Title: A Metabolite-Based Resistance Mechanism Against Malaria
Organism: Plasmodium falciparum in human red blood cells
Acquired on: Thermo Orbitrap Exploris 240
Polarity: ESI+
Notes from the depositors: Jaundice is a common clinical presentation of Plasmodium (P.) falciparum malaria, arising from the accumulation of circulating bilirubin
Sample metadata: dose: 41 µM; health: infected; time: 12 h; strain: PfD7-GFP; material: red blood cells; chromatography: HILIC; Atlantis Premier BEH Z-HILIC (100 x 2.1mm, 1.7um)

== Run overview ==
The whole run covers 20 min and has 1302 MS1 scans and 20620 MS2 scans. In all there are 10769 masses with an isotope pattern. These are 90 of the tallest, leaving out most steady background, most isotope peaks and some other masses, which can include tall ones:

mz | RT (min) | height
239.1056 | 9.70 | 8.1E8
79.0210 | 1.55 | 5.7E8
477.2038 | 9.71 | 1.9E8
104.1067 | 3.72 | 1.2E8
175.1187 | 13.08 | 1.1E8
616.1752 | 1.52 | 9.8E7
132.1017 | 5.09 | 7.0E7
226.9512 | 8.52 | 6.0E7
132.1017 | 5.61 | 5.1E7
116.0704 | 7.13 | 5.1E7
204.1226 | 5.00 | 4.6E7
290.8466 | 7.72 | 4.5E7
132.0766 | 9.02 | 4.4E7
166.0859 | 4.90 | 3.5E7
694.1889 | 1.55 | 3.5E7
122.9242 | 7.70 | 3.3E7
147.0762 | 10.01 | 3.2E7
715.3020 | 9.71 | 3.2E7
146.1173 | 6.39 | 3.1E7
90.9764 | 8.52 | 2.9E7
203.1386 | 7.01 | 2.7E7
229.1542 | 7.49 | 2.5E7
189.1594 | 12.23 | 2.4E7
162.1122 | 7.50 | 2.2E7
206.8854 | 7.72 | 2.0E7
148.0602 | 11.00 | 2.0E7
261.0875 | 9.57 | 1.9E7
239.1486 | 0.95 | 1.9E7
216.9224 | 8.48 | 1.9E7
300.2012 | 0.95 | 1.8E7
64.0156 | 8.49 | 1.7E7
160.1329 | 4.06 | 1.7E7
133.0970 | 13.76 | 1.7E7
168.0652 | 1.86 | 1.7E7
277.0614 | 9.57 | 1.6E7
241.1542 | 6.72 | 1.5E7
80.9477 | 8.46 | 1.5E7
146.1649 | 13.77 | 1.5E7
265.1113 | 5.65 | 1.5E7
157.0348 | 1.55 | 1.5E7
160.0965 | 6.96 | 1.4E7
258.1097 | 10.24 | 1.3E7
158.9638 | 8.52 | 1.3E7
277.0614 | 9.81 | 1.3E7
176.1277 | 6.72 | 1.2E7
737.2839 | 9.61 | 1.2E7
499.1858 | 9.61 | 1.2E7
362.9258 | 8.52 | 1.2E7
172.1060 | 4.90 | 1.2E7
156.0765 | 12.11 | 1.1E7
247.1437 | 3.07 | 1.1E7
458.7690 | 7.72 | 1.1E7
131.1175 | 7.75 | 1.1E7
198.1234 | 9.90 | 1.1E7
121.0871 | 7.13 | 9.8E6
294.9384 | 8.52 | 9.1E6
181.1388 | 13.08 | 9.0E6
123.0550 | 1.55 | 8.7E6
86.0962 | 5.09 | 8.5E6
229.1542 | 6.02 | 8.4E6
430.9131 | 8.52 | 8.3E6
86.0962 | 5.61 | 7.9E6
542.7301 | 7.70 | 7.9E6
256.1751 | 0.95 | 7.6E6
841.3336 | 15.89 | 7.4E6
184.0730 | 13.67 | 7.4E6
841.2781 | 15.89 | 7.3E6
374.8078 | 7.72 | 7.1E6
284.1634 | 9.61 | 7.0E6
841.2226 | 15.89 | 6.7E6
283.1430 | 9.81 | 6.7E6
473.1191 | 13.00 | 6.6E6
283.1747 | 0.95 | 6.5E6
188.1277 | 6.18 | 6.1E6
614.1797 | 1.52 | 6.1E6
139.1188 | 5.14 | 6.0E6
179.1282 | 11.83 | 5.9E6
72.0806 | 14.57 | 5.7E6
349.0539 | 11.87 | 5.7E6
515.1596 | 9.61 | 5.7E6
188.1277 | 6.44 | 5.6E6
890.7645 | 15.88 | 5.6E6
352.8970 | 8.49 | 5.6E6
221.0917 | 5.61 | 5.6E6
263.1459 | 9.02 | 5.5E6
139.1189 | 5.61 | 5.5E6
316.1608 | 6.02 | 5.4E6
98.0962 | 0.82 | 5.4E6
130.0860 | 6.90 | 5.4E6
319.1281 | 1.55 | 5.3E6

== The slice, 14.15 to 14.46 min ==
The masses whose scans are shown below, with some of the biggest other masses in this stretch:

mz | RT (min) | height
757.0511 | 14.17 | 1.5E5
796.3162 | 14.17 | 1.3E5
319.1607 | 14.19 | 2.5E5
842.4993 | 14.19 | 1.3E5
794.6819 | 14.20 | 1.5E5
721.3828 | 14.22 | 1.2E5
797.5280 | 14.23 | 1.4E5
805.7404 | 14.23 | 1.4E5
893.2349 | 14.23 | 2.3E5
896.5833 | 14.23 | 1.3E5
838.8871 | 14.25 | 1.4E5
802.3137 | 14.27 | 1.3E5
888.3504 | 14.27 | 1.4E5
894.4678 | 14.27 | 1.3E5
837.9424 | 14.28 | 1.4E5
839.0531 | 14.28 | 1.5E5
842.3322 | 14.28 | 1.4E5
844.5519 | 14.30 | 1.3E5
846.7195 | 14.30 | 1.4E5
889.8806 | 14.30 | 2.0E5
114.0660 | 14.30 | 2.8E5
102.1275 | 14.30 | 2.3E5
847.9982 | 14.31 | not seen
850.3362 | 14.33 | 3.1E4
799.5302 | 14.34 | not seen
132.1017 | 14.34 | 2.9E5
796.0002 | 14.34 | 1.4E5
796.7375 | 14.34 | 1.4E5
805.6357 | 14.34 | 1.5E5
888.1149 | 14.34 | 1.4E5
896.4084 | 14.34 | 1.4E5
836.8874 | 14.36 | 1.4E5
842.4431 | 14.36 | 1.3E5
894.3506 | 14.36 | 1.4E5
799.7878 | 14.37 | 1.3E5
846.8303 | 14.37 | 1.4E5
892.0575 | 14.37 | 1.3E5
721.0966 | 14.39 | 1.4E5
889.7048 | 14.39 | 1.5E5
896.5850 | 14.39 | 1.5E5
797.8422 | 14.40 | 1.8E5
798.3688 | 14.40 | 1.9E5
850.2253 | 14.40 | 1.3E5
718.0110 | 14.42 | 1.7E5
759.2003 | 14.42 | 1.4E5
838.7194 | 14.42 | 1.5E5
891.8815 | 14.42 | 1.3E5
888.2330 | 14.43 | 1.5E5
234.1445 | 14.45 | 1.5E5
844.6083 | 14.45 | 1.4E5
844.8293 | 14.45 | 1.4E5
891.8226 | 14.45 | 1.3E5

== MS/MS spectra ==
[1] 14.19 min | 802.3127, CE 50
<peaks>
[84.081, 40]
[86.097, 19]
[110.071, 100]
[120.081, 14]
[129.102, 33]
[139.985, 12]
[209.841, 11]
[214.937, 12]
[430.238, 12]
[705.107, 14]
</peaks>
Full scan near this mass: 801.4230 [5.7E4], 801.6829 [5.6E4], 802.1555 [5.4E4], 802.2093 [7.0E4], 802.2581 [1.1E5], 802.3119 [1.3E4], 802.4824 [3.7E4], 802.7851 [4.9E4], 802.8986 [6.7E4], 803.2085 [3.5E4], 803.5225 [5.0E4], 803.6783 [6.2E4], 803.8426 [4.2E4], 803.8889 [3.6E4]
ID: Fragments with one fitting formula: 129.102 C6H13N2O+, 120.081 C8H10N+, 110.071 C5H8N3+, 86.097 C5H12N+, 84.081 C5H10N+. Commonly read as 110.071 (histidine immonium), 86.097 (leucine or isoleucine immonium), 84.081 (lysine or pipecolate immonium), though other structures fit. The spectrum may be mixed.

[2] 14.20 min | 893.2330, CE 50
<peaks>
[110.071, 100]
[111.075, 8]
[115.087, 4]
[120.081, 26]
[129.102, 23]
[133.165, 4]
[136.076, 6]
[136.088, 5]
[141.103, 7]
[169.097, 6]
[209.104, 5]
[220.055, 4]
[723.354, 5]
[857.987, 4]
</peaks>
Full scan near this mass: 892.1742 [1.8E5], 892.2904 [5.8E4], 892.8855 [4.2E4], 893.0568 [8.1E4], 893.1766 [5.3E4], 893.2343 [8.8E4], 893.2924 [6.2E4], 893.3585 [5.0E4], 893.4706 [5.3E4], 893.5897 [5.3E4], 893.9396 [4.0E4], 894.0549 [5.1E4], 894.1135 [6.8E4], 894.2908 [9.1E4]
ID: Fragments with one fitting formula: 169.097 C8H13N2O2+, 136.076 C8H10NO+, 129.102 C6H13N2O+, 120.081 C8H10N+, 110.071 C5H8N3+. Commonly read as 120.081 (phenylalanine immonium), 110.071 (histidine immonium), though other structures fit. The spectrum may be mixed.

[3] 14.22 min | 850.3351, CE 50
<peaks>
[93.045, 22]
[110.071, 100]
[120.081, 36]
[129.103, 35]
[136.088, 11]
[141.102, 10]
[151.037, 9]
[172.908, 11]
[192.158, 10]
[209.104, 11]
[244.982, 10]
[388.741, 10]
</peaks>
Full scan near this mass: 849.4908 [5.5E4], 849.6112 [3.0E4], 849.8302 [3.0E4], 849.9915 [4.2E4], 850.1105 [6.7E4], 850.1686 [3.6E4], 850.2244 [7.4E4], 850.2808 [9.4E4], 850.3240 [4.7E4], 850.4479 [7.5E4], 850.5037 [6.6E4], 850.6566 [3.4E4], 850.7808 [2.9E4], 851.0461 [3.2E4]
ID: Fragments with one fitting formula: 141.102 C7H13N2O+, 120.081 C8H10N+, 110.071 C5H8N3+, 93.045 C5H5N2+. Commonly read as 120.081 (phenylalanine immonium), 110.071 (histidine immonium), though other structures fit.

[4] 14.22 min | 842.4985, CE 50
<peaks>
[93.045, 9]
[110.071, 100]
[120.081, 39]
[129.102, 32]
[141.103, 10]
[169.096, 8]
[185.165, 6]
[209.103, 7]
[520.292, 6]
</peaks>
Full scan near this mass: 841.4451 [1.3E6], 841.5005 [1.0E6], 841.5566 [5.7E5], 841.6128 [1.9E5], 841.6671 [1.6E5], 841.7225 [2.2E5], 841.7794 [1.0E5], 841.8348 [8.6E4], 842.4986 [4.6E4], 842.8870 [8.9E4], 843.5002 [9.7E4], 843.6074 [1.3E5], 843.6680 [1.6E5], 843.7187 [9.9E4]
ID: Fragments with one fitting formula: 129.102 C6H13N2O+, 120.081 C8H10N+, 110.071 C5H8N3+, 93.045 C5H5N2+. Commonly read as 120.081 (phenylalanine immonium), 110.071 (histidine immonium), though other structures fit. The spectrum may be mixed.

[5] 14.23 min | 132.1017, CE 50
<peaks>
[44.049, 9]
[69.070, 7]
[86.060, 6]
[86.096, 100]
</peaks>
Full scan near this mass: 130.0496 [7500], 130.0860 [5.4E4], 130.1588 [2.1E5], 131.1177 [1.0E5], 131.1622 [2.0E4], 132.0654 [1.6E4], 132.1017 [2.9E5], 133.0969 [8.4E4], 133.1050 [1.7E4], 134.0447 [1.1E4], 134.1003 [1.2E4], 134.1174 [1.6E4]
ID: Likely Leucine, CC(C)CC(N)C(=O)O or a close isomer (C6H13NO2, [M+H]+). (p = 0.83). Likely class: Carboxylic acids and derivatives.
Peak formulas, by exact mass:
- 44.049 C2H6N+
- 69.070 C5H9+
- 86.060 C4H8NO+
- 86.096 C5H12N+

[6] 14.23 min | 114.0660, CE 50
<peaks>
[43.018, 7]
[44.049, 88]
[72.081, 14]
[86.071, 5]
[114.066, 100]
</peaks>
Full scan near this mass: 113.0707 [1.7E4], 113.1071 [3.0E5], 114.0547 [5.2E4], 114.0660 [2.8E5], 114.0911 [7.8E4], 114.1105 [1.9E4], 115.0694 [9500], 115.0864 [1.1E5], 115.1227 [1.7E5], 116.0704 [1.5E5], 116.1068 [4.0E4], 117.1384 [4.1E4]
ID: Likely Creatinine, CN1CC(=O)NC1=N (C4H7N3O, [M+H]+). (p = 0.87). Likely class: Carboxylic acids and derivatives.
Structure candidates for C4H7N3O [M+H]+, most likely first:
- Creatinine, CN1CC(=O)NC1=N, p=87%
- other, p=13%
Peak formulas, by exact mass:
- 43.018 C2H3O+
- 44.049 C2H6N+
- 86.071 C3H8N3+
- 114.066 C4H8N3O+ precursor

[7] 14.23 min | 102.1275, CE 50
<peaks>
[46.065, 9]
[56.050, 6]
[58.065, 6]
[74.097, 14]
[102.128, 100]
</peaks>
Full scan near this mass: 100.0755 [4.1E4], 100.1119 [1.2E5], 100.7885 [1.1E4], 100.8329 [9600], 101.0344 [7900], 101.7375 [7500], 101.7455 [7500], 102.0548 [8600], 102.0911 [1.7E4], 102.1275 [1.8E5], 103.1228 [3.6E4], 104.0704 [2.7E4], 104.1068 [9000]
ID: Likely Triethylamine, CCN(CC)CC (C6H15N, [M+H]+). (p = 0.70). Likely class: Organonitrogen compounds.
Structure candidates for C6H15N [M+H]+, most likely first:
- Triethylamine, CCN(CC)CC, p=70%
- other, p=30%
Peak formulas, by exact mass:
- 46.065 C2H8N+
- 58.065 C3H8N+
- 74.097 C4H12N+
- 102.128 C6H16N+ precursor

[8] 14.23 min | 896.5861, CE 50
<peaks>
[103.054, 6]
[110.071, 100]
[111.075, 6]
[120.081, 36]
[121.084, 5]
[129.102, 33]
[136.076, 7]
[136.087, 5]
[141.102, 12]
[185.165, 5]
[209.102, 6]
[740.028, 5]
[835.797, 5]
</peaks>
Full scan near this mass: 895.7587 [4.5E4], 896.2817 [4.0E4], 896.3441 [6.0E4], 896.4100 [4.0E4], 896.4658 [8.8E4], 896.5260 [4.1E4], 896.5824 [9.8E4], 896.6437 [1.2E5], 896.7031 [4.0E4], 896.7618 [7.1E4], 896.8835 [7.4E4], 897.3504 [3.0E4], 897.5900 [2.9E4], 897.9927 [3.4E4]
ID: Fragments with one fitting formula: 141.102 C7H13N2O+, 136.087 C7H10N3+, 136.076 C8H10NO+, 129.102 C6H13N2O+, 120.081 C8H10N+, 110.071 C5H8N3+, 103.054 C8H7+. Commonly read as 120.081 (phenylalanine immonium), 110.071 (histidine immonium), though other structures fit. The spectrum may be mixed.

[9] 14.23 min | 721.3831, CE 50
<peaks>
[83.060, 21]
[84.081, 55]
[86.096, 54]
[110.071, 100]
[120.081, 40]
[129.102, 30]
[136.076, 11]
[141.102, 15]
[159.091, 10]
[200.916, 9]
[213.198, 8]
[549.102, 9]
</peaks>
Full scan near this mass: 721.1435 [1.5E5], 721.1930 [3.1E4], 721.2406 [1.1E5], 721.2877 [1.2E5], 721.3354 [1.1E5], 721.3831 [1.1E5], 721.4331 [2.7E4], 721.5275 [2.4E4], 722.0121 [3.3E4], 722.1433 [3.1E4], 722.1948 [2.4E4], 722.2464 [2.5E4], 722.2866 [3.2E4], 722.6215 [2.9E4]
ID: Fragments with one fitting formula: 159.091 C10H11N2+, 141.102 C7H13N2O+, 136.076 C8H10NO+, 129.102 C6H13N2O+, 120.081 C8H10N+, 110.071 C5H8N3+, 86.096 C5H12N+, 84.081 C5H10N+, 83.060 C4H7N2+. Commonly read as 120.081 (phenylalanine immonium), 110.071 (histidine immonium), 86.096 (leucine or isoleucine immonium), though other structures fit. The spectrum may be mixed.

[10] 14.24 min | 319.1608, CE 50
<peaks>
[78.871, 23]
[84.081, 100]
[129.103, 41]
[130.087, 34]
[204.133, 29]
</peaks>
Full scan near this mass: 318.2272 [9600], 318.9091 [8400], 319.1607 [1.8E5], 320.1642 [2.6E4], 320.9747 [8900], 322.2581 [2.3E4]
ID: Tentatively aspartylglycyllysine, NCCCCC(NC(=O)CNC(=O)C(N)CC(=O)O)C(=O)O or a related isomer (C12H22N4O6, [M+H]+). (p = 0.52). Likely class: Polypeptides.
Structure candidates for C12H22N4O6 [M+H]+, most likely first:
- aspartylglycyllysine, NCCCCC(NC(=O)CNC(=O)C(N)CC(=O)O)C(=O)O, p=41%
- other, p=59%
Peak formulas, by exact mass:
- 84.081 C5H10N+
- 129.103 C6H13N2O+
- 130.087 C6H12NO2+

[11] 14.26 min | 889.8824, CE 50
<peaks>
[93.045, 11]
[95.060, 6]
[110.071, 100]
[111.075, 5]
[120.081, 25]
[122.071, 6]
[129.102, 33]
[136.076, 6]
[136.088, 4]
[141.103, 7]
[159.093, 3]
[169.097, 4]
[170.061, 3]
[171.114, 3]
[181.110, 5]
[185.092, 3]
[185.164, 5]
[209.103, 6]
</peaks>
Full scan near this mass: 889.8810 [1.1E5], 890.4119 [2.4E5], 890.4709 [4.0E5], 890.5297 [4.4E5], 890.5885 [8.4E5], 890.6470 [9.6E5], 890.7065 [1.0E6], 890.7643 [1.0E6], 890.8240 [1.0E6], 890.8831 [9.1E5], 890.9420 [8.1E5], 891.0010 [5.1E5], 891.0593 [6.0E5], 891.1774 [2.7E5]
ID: Fragments with one fitting formula: 136.076 C8H10NO+, 129.102 C6H13N2O+, 122.071 C6H8N3+, 120.081 C8H10N+, 110.071 C5H8N3+, 95.060 C5H7N2+, 93.045 C5H5N2+. Commonly read as 120.081 (phenylalanine immonium), 110.071 (histidine immonium), though other structures fit. The spectrum may be mixed.

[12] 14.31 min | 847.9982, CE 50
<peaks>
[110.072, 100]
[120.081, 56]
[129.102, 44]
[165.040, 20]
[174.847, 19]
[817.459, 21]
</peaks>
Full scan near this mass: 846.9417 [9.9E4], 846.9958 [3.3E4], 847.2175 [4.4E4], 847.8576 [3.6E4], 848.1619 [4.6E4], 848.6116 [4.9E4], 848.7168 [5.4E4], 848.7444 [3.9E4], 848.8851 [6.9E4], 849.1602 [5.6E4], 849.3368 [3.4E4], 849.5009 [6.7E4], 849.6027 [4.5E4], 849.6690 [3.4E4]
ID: Fragments with one fitting formula: 129.102 C6H13N2O+, 120.081 C8H10N+, 110.072 C5H8N3+. Commonly read as 120.081 (phenylalanine immonium), 110.072 (histidine immonium), though other structures fit.

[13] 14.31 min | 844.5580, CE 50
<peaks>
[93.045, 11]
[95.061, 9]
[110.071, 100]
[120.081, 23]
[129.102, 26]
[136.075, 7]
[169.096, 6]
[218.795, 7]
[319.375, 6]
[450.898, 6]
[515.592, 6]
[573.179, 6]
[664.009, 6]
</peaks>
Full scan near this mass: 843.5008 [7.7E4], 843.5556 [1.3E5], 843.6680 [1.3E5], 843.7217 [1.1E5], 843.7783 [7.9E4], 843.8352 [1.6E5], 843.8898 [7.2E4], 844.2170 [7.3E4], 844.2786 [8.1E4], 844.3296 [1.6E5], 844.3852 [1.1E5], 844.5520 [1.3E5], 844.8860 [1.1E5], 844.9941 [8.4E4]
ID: Fragments with one fitting formula: 136.075 C8H10NO+, 129.102 C6H13N2O+, 120.081 C8H10N+, 110.071 C5H8N3+, 95.061 C5H7N2+, 93.045 C5H5N2+. Commonly read as 120.081 (phenylalanine immonium), 110.071 (histidine immonium), though other structures fit. The spectrum may be mixed.

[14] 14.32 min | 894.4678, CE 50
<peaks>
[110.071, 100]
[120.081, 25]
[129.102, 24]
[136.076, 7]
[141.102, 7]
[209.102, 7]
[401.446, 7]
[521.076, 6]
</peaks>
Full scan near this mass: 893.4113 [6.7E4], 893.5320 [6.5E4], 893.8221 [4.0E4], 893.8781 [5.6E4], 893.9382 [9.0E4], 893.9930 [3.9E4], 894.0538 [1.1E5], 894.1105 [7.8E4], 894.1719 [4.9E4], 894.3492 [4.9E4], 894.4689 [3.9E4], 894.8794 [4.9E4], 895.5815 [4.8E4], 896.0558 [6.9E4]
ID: Fragments with one fitting formula: 141.102 C7H13N2O+, 136.076 C8H10NO+, 129.102 C6H13N2O+, 120.081 C8H10N+, 110.071 C5H8N3+. Commonly read as 120.081 (phenylalanine immonium), 110.071 (histidine immonium), though other structures fit. The spectrum may be mixed.

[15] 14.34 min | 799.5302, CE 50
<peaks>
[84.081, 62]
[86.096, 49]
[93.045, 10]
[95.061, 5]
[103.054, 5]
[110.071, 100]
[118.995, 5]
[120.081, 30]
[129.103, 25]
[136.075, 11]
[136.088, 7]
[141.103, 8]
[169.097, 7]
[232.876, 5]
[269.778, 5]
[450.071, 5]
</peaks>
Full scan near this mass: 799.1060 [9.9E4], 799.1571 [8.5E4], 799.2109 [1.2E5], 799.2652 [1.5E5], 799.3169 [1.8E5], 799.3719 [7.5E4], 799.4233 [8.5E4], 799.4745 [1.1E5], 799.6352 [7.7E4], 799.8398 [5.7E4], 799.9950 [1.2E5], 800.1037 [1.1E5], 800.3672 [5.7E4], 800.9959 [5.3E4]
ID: Fragments with one fitting formula: 169.097 C8H13N2O2+, 136.075 C8H10NO+, 129.103 C6H13N2O+, 120.081 C8H10N+, 110.071 C5H8N3+, 103.054 C8H7+, 95.061 C5H7N2+, 93.045 C5H5N2+, 86.096 C5H12N+, 84.081 C5H10N+. Commonly read as 120.081 (phenylalanine immonium), 110.071 (histidine immonium), 86.096 (leucine or isoleucine immonium), though other structures fit.

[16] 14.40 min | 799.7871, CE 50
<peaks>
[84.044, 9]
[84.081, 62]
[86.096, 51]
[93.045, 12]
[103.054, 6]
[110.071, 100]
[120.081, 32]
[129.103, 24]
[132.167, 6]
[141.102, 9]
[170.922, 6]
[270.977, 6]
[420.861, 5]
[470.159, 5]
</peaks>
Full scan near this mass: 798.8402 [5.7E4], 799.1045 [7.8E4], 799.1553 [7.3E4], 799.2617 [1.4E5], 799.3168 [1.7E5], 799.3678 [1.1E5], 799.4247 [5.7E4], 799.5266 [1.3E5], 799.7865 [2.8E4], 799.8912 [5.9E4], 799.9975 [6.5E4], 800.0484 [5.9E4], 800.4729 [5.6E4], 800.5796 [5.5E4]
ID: Fragments with one fitting formula: 141.102 C7H13N2O+, 120.081 C8H10N+, 110.071 C5H8N3+, 103.054 C8H7+, 93.045 C5H5N2+, 86.096 C5H12N+, 84.081 C5H10N+, 84.044 C4H6NO+. Commonly read as 120.081 (phenylalanine immonium), 110.071 (histidine immonium), 86.096 (leucine or isoleucine immonium), though other structures fit. The spectrum may be mixed.

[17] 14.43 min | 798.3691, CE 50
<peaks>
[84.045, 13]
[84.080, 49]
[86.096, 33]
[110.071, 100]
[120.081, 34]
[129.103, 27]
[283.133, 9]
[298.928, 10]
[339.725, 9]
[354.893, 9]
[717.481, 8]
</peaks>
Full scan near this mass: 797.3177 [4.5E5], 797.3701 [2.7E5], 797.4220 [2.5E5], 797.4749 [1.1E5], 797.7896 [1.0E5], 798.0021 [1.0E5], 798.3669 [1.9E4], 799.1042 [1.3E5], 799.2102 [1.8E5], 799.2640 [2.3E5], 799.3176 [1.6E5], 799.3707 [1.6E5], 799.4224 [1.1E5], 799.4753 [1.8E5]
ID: Fragments with one fitting formula: 120.081 C8H10N+, 110.071 C5H8N3+, 86.096 C5H12N+, 84.080 C5H10N+, 84.045 C4H6NO+. Commonly read as 120.081 (phenylalanine immonium), 110.071 (histidine immonium), 86.096 (leucine or isoleucine immonium), though other structures fit. The spectrum may be mixed.

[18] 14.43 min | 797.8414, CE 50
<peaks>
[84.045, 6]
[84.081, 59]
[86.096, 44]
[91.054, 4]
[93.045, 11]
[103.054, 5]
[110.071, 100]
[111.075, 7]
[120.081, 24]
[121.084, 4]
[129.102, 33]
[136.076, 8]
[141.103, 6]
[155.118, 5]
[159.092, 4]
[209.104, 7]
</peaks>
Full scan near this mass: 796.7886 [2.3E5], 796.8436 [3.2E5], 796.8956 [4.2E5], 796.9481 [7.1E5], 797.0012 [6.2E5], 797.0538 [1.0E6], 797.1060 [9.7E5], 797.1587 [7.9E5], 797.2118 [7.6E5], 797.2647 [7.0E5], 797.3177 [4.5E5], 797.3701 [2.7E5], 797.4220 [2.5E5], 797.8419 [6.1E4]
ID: Fragments with one fitting formula: 141.103 C7H13N2O+, 136.076 C8H10NO+, 129.102 C6H13N2O+, 120.081 C8H10N+, 110.071 C5H8N3+, 103.054 C8H7+, 93.045 C5H5N2+, 86.096 C5H12N+, 84.081 C5H10N+, 84.045 C4H6NO+. Commonly read as 120.081 (phenylalanine immonium), 110.071 (histidine immonium), 86.096 (leucine or isoleucine immonium), though other structures fit. The spectrum may be mixed.

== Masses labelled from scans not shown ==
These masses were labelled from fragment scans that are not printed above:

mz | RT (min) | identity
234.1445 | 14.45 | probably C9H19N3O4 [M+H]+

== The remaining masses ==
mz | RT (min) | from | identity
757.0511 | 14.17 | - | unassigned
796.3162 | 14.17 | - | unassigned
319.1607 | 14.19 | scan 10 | tentatively aspartylglycyllysine or an isomer, C12H22N4O6 [M+H]+
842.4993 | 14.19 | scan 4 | unassigned
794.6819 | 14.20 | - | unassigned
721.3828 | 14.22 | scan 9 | unassigned
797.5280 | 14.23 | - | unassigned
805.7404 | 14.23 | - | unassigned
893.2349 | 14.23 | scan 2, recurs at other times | unassigned (perhaps background, or a peak's tail)
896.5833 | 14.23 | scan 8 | unassigned
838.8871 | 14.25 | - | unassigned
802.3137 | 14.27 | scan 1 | unassigned
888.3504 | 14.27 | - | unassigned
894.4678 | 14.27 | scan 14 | unassigned
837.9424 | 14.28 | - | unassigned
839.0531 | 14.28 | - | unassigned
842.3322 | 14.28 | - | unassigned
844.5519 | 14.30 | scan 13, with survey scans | probably an isotope peak of 843.5554
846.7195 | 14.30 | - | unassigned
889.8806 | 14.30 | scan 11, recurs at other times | unassigned (perhaps background, or a peak's tail)
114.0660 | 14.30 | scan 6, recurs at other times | likely Creatinine, C4H7N3O [M+H]+ (perhaps background, or a peak's tail)
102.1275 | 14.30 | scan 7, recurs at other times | likely Triethylamine, C6H15N [M+H]+, usually a lab contaminant (perhaps background, or a peak's tail)
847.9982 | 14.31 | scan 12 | unassigned
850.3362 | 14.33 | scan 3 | unassigned
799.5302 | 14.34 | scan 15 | unassigned
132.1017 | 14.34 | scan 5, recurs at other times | likely Leucine or an isomer, C6H13NO2 [M+H]+ (perhaps background, or a peak's tail)
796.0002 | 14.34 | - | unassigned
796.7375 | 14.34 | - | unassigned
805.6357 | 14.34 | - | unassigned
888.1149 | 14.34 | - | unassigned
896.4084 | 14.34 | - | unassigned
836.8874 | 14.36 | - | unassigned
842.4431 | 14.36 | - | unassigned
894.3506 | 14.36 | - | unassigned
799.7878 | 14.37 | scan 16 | unassigned
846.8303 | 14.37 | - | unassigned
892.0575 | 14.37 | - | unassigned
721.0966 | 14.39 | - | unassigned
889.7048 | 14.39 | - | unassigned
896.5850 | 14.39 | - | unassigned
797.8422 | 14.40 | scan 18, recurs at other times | unassigned (perhaps background, or a peak's tail)
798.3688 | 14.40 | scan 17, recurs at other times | unassigned (perhaps background, or a peak's tail)
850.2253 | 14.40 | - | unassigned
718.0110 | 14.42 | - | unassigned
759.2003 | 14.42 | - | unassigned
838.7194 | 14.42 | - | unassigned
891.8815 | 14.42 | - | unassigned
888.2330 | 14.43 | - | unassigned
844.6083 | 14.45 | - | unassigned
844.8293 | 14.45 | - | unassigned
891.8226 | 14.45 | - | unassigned